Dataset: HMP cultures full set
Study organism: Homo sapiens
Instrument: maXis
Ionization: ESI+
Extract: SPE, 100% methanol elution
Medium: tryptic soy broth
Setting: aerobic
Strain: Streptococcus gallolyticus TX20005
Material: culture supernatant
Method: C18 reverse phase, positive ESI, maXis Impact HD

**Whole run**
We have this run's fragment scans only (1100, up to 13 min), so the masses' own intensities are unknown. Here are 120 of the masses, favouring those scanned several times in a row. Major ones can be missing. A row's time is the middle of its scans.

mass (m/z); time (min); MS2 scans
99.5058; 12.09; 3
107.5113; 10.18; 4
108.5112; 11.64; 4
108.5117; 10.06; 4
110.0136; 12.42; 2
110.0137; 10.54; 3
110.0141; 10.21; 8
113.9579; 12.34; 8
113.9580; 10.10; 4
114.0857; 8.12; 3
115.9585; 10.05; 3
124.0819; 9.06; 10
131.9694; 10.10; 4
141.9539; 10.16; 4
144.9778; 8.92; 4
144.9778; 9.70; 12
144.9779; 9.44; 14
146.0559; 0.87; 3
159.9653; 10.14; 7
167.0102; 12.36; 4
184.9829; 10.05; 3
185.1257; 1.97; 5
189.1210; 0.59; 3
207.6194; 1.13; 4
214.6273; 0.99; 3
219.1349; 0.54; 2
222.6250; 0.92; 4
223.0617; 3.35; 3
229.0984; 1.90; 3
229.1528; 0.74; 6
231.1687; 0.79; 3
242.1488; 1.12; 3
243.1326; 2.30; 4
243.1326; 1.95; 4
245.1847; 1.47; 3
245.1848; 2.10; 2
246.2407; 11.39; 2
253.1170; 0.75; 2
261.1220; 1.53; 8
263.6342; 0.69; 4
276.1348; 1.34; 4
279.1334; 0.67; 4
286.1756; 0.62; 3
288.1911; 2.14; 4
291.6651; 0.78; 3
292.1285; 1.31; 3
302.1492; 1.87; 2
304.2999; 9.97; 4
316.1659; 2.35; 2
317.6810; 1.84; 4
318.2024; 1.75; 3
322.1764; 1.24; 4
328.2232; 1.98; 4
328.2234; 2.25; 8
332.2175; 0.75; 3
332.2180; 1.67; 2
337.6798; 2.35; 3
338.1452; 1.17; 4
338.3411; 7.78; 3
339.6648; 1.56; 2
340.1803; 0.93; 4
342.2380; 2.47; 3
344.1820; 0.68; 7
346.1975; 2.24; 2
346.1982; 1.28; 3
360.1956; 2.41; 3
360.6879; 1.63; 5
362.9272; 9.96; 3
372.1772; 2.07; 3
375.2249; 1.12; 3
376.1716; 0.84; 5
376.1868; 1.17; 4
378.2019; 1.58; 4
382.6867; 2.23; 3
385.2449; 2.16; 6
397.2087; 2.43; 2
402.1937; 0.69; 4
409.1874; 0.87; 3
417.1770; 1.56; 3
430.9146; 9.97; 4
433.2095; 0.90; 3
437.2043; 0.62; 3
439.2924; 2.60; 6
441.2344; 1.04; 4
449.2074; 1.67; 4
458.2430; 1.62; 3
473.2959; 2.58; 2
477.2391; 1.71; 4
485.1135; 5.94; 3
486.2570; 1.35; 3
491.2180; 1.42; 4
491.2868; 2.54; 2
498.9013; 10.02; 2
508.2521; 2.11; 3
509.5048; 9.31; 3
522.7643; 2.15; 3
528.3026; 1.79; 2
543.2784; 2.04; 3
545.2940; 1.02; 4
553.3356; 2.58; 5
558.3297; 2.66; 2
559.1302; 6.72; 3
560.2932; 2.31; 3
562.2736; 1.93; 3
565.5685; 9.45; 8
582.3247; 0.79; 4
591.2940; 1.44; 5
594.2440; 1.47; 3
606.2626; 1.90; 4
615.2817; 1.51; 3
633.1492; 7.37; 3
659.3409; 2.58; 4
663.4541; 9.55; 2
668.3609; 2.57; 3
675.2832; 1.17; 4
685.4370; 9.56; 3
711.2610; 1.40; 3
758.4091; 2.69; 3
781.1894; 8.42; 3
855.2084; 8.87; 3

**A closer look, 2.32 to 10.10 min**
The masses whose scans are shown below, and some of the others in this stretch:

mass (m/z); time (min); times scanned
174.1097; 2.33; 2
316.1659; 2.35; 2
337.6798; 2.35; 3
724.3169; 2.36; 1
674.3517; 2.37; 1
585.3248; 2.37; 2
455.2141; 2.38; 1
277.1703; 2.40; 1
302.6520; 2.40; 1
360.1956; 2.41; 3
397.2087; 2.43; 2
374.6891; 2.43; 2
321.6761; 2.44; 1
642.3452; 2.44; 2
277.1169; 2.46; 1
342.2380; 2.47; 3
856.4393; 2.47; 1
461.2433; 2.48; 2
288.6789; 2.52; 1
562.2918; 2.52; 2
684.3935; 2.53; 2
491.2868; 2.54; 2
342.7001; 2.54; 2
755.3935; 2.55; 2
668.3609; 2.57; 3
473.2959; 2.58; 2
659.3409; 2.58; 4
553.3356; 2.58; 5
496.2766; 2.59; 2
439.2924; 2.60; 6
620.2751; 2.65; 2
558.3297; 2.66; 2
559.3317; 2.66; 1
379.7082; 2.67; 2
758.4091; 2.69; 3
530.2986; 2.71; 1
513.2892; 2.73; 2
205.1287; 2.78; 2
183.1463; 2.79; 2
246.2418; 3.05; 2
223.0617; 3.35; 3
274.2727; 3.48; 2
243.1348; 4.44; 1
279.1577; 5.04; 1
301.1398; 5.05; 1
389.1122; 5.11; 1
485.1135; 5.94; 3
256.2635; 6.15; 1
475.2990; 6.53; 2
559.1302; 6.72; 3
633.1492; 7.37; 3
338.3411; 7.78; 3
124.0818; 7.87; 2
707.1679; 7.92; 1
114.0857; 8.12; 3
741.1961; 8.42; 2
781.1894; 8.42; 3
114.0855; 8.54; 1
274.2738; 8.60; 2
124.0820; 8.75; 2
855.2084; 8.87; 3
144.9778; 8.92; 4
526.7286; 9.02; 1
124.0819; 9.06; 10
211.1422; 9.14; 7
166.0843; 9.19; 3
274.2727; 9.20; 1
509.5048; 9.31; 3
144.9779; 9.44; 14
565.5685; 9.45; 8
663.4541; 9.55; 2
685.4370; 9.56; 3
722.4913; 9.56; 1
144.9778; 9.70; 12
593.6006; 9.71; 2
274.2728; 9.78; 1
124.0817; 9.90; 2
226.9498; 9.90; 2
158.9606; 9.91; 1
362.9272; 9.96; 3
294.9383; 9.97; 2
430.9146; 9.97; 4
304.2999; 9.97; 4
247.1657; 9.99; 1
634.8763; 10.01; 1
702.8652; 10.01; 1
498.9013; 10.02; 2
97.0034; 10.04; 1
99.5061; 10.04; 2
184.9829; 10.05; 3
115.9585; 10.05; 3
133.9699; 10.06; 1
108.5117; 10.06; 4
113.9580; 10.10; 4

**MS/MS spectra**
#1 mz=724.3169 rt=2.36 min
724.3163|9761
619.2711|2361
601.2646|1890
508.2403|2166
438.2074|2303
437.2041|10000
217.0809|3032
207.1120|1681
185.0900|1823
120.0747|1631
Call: Ion C31H46N7O13+, likely [M+H]+ of C31H45N7O13; structure open. (p = 0.87).
Peak formulas, by exact mass:
- 185.0900 = C6H11N5O2+•
- 207.1120 = C11H15N2O2+
- 601.2646 = C28H37N6O9+
- 619.2711 = C28H39N6O10+
- 724.3163 = C31H46N7O13+ precursor
Candidates for C31H45N7O13 [M+H]+, with the chance of each:
- CC(NC(=O)C(CCC(=O)O)NC(=O)C(N)CO)C(=O)N1CCCC1C(=O)NC(CO)C(=O)NC(Cc1ccccc1)C(=O)NC(CO)C(=O)O (in silico), p=16%
- CC(NC(=O)C(CO)NC(=O)C(N)CCC(=O)O)C(=O)N1CCCC1C(=O)NC(CO)C(=O)NC(Cc1ccccc1)C(=O)NC(CO)C(=O)O (in silico), p=4%
- other, p=80%

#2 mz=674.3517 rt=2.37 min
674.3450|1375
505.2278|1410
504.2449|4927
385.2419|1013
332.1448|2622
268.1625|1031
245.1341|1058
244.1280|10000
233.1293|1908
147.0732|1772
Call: Best ion formula, uncertain: C32H48N7O9+. (p = 0.58).
Peak formulas, by exact mass:
- 233.1293 = C13H17N2O2+
- 505.2278 = C24H33N4O8+
- 674.3450 = C32H48N7O9+ precursor
Candidates for C32H47N7O9 [M+H]+, with the chance of each:
- CC(N)C(=O)NC(C(=O)N1CCCC1C(=O)NC(Cc1ccc(O)cc1)C(=O)N1CCCC1C(=O)NC(CCC(N)=O)C(=O)O)C(C)C, p=20%
- other, p=80%

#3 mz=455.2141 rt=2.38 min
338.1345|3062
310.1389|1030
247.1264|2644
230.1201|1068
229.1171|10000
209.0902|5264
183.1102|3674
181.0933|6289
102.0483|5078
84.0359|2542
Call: Ion C20H31N4O8+, likely [M+H]+ of C20H30N4O8; structure open. (p = 0.71).
Peak formulas, by exact mass:
- 181.0933 = C4H13N4O4+
- 209.0902 = C10H13N2O3+
- 229.1171 = C10H17N2O4+
- 247.1264 = C10H19N2O5+
- 310.1389 = C14H20N3O5+
- 338.1345 = C15H20N3O6+

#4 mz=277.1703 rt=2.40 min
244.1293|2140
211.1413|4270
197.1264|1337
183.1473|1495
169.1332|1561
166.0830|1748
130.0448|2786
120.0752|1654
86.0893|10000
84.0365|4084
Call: Best ion formula, uncertain: C19H21N2+. A better scan would help confirm this. Some main peaks are unassigned, so the spectrum may be mixed.

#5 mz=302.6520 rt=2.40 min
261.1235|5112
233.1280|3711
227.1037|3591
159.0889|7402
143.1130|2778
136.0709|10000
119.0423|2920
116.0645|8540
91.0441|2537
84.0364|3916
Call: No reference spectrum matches. No formula scored well.

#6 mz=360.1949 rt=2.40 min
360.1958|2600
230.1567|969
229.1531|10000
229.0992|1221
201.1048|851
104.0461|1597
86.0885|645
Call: Ion C16H30N3O4S+, likely [M+H]+ of C16H29N3O4S; structure open. (p = 0.90).
Peak formulas, by exact mass:
- 201.1048 = C9H17N2OS+
- 229.0992 = C10H17N2O2S+
- 229.1531 = C11H21N2O3+
- 360.1958 = C16H30N3O4S+ precursor
Candidates for C16H29N3O4S [M+H]+, with the chance of each:
- Met-Pro-Ile, CCC(C)C(NC(=O)C1CCCN1C(=O)C(N)CCSC)C(=O)O, p=26%
- Met-Pro-Leu, CSCCC(N)C(=O)N1CCCC1C(=O)NC(CC(C)C)C(=O)O, p=21%
- other, p=53%

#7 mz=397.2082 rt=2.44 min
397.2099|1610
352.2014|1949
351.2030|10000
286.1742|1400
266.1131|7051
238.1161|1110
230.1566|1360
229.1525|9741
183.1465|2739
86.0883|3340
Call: Ion C18H29N4O6+, likely [M+H]+ of C18H28N4O6; structure open. (p = 0.82).
Peak formulas, by exact mass:
- 229.1525 = C11H21N2O3+
- 238.1161 = C11H16N3O3+
- 266.1131 = C12H16N3O4+
- 286.1742 = C13H24N3O4+
- 351.2030 = C17H27N4O4+
- 397.2099 = C18H29N4O6+ precursor

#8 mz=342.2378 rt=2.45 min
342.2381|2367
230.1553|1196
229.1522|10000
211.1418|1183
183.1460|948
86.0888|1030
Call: Tentatively diprotin A, CCC(C)C(N)C(=O)N1CCCC1C(=O)NC(C(=O)O)C(C)CC or a related isomer (C17H31N3O4, [M+H]+). A better scan would help confirm this. (p = 0.58).
Peak formulas, by exact mass:
- 229.1522 = C11H21N2O3+
- 342.2381 = C17H32N3O4+ precursor
Candidates for C17H31N3O4 [M+H]+, with the chance of each:
- diprotin A, CCC(C)C(N)C(=O)N1CCCC1C(=O)NC(C(=O)O)C(C)CC, p=14%
- other, p=86%

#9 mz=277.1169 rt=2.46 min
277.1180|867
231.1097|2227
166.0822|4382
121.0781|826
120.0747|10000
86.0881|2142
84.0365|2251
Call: Composition C14H17N2O4+; not identified further. A better scan would help confirm this. Some main peaks are unassigned, so the spectrum may be mixed.

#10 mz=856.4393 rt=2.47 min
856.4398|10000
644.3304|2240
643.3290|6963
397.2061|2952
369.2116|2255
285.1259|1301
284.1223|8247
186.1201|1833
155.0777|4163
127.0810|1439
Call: Ion C37H62N9O14+, likely [M+H]+ of C37H61N9O14; structure open. (p = 0.81). Likely class: Carboxylic acids and derivatives.
Candidates for C37H61N9O14 [M+H]+, with the chance of each:
- CCC(C)C(NC(=O)C(CCC(=O)O)NC(=O)CNC(=O)C1CCCN1C(=O)C(NC(=O)C(N)CC(N)=O)C(C)C)C(=O)NC(C(=O)NC(CCC(=O)O)C(=O)O)C(C)C (in silico), p=7%
- CC(C)CC(NC(=O)C(CCC(=O)O)NC(=O)CNC(=O)C1CCCN1C(=O)C(NC(=O)C(N)CC(N)=O)C(C)C)C(=O)NC(C(=O)NC(CCC(=O)O)C(=O)O)C(C)C (in silico), p=4%
- other, p=89%

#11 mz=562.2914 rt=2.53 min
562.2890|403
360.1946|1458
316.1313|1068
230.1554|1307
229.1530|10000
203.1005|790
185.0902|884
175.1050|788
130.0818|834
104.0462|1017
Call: Ion C24H44N5O8S+, likely [M+H]+ of C24H43N5O8S; structure open. (p = 0.90).
Peak formulas, by exact mass:
- 229.1530 = C11H21N2O3+
- 316.1313 = C13H22N3O4S+
- 360.1946 = C16H30N3O4S+
- 562.2890 = C24H44N5O8S+ precursor

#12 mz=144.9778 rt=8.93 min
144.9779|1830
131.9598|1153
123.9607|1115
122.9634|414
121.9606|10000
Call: Reads as inorganic or metal-containing ion. (p = 0.80)

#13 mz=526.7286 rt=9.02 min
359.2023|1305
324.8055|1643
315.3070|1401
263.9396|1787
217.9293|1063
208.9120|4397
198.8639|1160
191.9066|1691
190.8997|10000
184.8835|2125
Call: Reads as inorganic or metal-containing ion. A better scan would help confirm this. (p = 0.70)

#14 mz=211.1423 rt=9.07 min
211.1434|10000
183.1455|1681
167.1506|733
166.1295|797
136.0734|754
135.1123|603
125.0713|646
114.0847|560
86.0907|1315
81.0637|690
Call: Composition C11H19N2O2+; not identified further. A better scan would help confirm this.

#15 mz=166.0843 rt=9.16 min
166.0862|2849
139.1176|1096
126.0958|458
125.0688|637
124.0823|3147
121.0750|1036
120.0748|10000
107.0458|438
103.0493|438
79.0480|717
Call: Best ion formula, uncertain: C7H13NNaO2+. A better scan would help confirm this. Some main peaks are unassigned, so the spectrum may be mixed.

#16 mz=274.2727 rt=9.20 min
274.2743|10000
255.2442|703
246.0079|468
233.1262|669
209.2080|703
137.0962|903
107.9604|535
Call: Best ion formula, uncertain: C16H36NO2+. A better scan would help confirm this.

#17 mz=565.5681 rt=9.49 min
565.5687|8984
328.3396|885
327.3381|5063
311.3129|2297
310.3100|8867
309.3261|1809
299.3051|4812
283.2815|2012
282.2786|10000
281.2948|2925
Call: [M+H]+ of C36H72N2O2; probably N-[2-(hexadecanoylamino)ethyl]octadecanamide, CCCCCCCCCCCCCCCCCC(=O)NCCNC(=O)CCCCCCCCCCCCCCC or a near isomer. (p = 0.73).
Peak formulas, by exact mass:
- 281.2948 = C18H37N2+
- 282.2786 = C18H36NO+
- 299.3051 = C18H39N2O+
- 309.3261 = C20H41N2+
- 310.3100 = C20H40NO+
- 327.3381 = C20H43N2O+
- 565.5687 = C36H73N2O2+ precursor

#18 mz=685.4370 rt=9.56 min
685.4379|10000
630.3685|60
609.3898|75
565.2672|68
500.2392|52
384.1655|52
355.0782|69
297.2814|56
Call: Composition C42H63NaO4P+; not identified further. This ion alone may not settle the call.

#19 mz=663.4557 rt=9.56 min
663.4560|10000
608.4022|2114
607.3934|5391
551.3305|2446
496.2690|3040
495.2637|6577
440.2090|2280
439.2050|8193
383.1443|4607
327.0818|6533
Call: Formula C42H63O4P, ion [M+H]+. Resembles Tris(2,4-di-tert-butylphenyl)phosphate (CC(C)(C)c1ccc(OP(=O)(Oc2ccc(C(C)(C)C)cc2C(C)(C)C)Oc2ccc(C(C)(C)C)cc2C(C)(C)C)c(C(C)(C)C)c1) but not peak for peak; possibly an isomer.
Peak formulas, by exact mass:
- 439.2050 = C26H32O4P+
- 495.2637 = C30H40O4P+
- 551.3305 = C34H48O4P+
- 607.3934 = C38H56O4P+
- 663.4560 = C42H64O4P+ precursor

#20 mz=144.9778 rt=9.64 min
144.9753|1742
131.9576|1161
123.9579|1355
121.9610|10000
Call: Reads as inorganic or metal-containing ion. (p = 0.80)

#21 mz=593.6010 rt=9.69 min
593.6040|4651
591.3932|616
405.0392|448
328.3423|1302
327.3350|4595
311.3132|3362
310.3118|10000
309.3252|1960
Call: Best ion formula, uncertain: C38H77N2O2+. The call may need more than this one scan. (p = 0.65).
Peak formulas, by exact mass:
- 309.3252 = C20H41N2+
- 310.3118 = C20H40NO+
- 327.3350 = C20H43N2O+
Candidates for C38H76N2O2 [M+H]+, with the chance of each:
- CCCCCCCCCCCCCCCCCC(=O)NCCNC(=O)CCCCCCCCCCCCCCCCC, p=41%
- other, p=59%

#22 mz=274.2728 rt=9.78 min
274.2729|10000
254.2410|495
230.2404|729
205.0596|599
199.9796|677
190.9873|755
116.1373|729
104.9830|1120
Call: Best ion formula, uncertain: C16H36NO2+. A better scan would help confirm this.

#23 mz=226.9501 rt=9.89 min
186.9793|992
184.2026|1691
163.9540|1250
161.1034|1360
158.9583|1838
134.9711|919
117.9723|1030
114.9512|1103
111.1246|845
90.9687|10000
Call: Best ion formula, uncertain: C5H7O4S3+. A better scan would help confirm this. Some main peaks are unassigned, so the spectrum may be mixed.

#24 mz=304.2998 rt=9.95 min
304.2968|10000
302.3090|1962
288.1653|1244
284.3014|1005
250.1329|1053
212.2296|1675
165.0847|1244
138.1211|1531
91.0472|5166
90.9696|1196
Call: Best ion formula, uncertain: C21H38N+. A better scan would help confirm this. Some main peaks are unassigned, so the spectrum may be mixed.

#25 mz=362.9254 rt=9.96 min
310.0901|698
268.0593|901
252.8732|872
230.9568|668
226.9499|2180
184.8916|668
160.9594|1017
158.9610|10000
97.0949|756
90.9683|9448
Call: Reads as salt cluster ion. A better scan would help confirm this. (p = 0.78)

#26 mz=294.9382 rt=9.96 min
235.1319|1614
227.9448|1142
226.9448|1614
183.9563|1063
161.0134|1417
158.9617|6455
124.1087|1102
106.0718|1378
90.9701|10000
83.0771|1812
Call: Best ion formula, uncertain: C6H8NaO6S3+. This ion alone may not settle the call. Some main peaks are unassigned, so the spectrum may be mixed.

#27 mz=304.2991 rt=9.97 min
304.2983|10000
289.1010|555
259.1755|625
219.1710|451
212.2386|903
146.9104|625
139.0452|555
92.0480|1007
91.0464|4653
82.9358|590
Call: Best ion formula, uncertain: C21H38N+.

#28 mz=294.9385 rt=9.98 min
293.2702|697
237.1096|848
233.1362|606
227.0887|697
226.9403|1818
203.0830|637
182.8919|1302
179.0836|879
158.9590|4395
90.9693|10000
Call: Best ion formula, uncertain: C6H8NaO6S3+. This ion alone may not settle the call. Some main peaks are unassigned, so the spectrum may be mixed.

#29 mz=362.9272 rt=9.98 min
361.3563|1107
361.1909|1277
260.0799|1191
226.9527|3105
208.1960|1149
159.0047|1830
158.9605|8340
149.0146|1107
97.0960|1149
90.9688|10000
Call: Reads as salt cluster ion. A better scan would help confirm this. (p = 0.77)

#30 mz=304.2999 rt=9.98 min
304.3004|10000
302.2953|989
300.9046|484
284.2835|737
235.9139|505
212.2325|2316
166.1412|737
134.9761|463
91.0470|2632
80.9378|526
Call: Best ion formula, uncertain: C21H38N+.

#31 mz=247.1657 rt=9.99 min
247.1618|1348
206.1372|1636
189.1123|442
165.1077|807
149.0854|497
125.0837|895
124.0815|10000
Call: Best ion formula, uncertain: C12H19N6+. A better scan would help confirm this. Some main peaks are unassigned, so the spectrum may be mixed.

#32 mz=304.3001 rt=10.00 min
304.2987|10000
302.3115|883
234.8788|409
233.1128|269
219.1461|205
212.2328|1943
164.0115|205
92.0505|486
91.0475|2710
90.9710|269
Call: Composition C21H38N+; not identified further.

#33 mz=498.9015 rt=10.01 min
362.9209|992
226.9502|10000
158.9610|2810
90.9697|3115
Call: Reads as salt cluster ion. (p = 0.80)

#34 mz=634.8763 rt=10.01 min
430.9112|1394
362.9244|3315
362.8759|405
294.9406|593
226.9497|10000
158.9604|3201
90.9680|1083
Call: Reads as salt cluster ion. (p = 0.80)

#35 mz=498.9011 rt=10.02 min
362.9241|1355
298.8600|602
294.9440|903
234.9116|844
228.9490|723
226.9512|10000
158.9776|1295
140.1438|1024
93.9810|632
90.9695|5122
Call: Reads as salt cluster ion. A better scan would help confirm this. (p = 0.78)

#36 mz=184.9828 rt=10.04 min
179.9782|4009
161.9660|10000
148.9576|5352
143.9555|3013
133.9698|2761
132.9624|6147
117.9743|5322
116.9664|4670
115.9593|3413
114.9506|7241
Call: Reads as inorganic or metal-containing ion. (p = 0.80)

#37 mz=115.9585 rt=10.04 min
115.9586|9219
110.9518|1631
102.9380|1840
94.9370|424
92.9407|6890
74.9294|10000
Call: Reads as inorganic or metal-containing ion. (p = 0.80)

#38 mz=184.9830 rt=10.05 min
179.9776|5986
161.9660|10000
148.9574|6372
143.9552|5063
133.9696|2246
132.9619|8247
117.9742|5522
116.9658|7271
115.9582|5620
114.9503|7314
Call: Reads as inorganic or metal-containing ion. (p = 0.80)

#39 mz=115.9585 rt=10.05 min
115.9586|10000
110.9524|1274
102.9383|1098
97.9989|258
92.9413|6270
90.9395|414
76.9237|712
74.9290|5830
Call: Reads as inorganic or metal-containing ion. (p = 0.80)

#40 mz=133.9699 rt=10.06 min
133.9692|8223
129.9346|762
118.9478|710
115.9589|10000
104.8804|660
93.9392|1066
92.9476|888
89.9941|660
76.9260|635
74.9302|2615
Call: Reads as inorganic or metal-containing ion. (p = 0.80)

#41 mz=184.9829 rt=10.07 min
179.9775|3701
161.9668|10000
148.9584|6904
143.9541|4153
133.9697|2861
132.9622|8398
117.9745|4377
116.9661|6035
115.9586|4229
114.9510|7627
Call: Reads as inorganic or metal-containing ion. (p = 0.80)

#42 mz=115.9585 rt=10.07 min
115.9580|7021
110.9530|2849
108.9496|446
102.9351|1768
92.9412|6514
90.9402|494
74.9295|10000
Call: Reads as inorganic or metal-containing ion. (p = 0.80)

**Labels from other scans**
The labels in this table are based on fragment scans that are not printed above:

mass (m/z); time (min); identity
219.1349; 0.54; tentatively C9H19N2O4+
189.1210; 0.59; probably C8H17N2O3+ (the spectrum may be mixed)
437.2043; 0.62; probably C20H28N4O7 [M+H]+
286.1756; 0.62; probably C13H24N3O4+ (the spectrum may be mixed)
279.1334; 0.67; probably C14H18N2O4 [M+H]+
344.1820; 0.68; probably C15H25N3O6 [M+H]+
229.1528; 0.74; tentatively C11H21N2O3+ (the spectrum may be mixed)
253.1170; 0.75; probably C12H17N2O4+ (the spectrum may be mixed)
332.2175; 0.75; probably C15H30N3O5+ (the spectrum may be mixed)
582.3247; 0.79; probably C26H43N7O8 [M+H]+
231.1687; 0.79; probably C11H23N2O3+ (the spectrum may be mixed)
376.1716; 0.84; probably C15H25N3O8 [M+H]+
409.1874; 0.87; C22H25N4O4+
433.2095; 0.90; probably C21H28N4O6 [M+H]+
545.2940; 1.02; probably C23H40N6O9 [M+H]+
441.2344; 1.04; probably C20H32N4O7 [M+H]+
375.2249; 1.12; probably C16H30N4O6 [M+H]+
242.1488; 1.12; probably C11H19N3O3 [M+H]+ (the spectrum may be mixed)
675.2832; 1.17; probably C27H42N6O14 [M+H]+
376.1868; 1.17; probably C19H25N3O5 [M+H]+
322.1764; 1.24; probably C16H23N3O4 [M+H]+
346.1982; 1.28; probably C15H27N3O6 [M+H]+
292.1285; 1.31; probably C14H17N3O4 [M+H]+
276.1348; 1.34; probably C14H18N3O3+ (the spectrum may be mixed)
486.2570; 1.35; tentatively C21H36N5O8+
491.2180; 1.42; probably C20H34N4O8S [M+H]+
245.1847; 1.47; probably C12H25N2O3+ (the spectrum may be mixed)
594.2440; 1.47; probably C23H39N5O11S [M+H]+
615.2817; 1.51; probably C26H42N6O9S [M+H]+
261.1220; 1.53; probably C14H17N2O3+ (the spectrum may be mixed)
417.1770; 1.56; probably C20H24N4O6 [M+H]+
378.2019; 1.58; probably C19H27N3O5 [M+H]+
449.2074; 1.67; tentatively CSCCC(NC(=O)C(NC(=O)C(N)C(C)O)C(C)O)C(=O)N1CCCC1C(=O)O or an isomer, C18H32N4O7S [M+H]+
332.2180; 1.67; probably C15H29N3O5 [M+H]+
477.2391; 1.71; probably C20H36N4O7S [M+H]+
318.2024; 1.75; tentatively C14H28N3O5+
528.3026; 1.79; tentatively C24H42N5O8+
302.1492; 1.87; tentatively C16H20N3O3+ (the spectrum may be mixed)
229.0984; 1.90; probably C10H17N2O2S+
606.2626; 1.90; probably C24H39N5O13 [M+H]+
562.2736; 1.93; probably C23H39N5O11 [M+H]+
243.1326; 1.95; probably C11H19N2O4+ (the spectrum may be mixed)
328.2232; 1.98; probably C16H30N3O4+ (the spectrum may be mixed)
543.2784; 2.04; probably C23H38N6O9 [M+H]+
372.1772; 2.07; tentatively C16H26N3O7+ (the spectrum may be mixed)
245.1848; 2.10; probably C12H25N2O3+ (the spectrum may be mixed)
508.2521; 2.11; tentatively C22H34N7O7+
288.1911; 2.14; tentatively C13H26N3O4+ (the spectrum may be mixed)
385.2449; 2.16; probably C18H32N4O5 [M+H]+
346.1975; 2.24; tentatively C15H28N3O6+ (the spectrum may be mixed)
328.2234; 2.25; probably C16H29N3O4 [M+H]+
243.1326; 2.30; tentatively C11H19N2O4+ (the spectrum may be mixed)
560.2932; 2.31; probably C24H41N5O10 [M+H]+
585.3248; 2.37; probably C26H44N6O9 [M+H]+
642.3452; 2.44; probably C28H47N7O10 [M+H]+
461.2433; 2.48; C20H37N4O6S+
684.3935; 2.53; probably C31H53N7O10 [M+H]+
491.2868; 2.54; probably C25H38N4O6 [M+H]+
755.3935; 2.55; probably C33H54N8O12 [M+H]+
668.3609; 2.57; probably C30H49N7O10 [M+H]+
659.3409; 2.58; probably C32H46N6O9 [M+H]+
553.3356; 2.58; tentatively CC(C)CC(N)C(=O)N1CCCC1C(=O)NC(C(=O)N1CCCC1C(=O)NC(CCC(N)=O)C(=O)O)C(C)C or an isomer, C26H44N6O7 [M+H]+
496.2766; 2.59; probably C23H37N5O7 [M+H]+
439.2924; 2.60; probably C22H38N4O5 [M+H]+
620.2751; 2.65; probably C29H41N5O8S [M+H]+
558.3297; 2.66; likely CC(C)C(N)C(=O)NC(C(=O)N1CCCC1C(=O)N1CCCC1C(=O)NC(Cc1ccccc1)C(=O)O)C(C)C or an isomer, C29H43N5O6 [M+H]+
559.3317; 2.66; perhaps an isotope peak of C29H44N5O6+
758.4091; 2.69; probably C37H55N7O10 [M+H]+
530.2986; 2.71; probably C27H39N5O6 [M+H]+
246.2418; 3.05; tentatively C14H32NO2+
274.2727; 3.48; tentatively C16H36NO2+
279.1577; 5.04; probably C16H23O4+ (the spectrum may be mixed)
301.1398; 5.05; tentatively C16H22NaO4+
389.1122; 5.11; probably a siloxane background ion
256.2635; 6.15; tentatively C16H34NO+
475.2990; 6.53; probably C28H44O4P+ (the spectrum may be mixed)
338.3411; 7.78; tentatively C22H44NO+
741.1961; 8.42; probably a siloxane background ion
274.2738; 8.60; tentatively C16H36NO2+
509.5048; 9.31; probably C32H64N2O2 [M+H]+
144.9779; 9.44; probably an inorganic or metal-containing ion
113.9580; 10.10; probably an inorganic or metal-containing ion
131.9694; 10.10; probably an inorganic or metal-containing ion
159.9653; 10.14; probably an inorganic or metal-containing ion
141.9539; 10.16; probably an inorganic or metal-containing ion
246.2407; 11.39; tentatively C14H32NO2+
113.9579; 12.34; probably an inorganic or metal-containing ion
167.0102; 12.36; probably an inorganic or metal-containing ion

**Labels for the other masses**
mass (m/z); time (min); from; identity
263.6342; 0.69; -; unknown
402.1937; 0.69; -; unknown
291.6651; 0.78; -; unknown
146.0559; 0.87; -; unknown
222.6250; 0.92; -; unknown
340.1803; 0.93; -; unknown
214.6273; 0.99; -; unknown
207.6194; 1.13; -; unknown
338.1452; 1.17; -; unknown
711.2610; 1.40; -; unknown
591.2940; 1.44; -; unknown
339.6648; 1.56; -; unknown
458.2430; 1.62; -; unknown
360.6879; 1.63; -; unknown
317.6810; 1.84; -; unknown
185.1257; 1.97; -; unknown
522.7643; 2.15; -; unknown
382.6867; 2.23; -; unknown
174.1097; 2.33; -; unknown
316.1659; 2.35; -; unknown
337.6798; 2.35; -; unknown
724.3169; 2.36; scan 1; probably C31H45N7O13 [M+H]+
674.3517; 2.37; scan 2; tentatively C32H48N7O9+
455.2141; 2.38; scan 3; probably C20H30N4O8 [M+H]+
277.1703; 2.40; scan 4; tentatively C19H21N2+ (the spectrum may be mixed)
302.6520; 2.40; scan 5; unknown
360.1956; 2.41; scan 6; probably C16H29N3O4S [M+H]+
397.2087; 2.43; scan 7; probably C18H28N4O6 [M+H]+
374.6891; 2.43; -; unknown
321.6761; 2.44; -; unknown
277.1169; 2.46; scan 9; probably C14H17N2O4+ (the spectrum may be mixed)
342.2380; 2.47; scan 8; tentatively diprotin A or an isomer, C17H31N3O4 [M+H]+
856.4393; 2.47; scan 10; probably C37H61N9O14 [M+H]+
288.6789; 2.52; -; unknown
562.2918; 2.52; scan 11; probably C24H43N5O8S [M+H]+
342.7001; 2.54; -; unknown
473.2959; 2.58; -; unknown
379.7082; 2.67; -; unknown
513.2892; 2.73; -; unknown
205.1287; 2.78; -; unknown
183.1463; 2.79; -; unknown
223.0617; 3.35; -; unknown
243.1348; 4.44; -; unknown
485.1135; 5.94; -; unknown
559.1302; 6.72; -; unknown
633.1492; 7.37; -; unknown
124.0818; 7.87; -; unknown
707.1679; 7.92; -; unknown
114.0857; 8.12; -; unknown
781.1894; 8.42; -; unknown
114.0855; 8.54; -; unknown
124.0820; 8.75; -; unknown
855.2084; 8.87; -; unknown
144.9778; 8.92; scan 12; probably an inorganic or metal-containing ion
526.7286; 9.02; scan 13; probably an inorganic or metal-containing ion
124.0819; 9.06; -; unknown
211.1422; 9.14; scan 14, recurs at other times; probably C11H19N2O2+ (perhaps background, or a peak's tail)
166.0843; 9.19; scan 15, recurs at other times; tentatively C7H13NNaO2+ (the spectrum may be mixed) (perhaps background, or a peak's tail)
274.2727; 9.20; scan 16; tentatively C16H36NO2+
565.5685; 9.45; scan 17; likely N-[2-(hexadecanoylamino)ethyl]octadecanamide or an isomer, C36H72N2O2 [M+H]+, usually a lab contaminant
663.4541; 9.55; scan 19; tentatively Tris(2,4-di-tert-butylphenyl)phosphate or an isomer, C42H63O4P [M+H]+, usually a lab contaminant
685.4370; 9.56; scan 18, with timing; probably [M+Na]+ of the molecule that gives 663.4541 (tentatively Tris(2,4-di-tert-butylphenyl)phosphate or an isomer), usually a lab contaminant
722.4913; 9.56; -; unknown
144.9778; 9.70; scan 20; probably an inorganic or metal-containing ion
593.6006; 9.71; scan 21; tentatively C38H77N2O2+
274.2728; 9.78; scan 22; tentatively C16H36NO2+
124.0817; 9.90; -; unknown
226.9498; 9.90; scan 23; tentatively C5H7O4S3+ (the spectrum may be mixed)
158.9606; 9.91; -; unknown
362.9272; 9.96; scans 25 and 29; probably a salt cluster ion
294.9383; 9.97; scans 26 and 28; tentatively C6H8NaO6S3+ (the spectrum may be mixed)
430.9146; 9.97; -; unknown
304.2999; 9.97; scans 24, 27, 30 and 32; tentatively C21H38N+ (the spectrum may be mixed)
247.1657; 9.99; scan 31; tentatively C12H19N6+ (the spectrum may be mixed)
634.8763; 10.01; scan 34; probably a salt cluster ion
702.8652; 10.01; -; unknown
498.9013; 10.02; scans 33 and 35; probably a salt cluster ion
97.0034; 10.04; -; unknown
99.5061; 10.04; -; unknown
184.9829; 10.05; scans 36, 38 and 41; probably an inorganic or metal-containing ion
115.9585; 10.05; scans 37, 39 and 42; probably an inorganic or metal-containing ion
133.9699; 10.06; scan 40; probably an inorganic or metal-containing ion
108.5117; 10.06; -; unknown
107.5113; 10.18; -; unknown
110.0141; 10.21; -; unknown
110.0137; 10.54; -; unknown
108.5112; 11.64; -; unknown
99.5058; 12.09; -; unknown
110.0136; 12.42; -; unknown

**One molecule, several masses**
- At 9.55 min, 2 masses probably come from one molecule, tentatively Tris(2,4-di-tert-butylphenyl)phosphate or an isomer (C42H63O4P), usually a lab contaminant: 663.4541 [M+H]+ and 685.4370 [M+Na]+.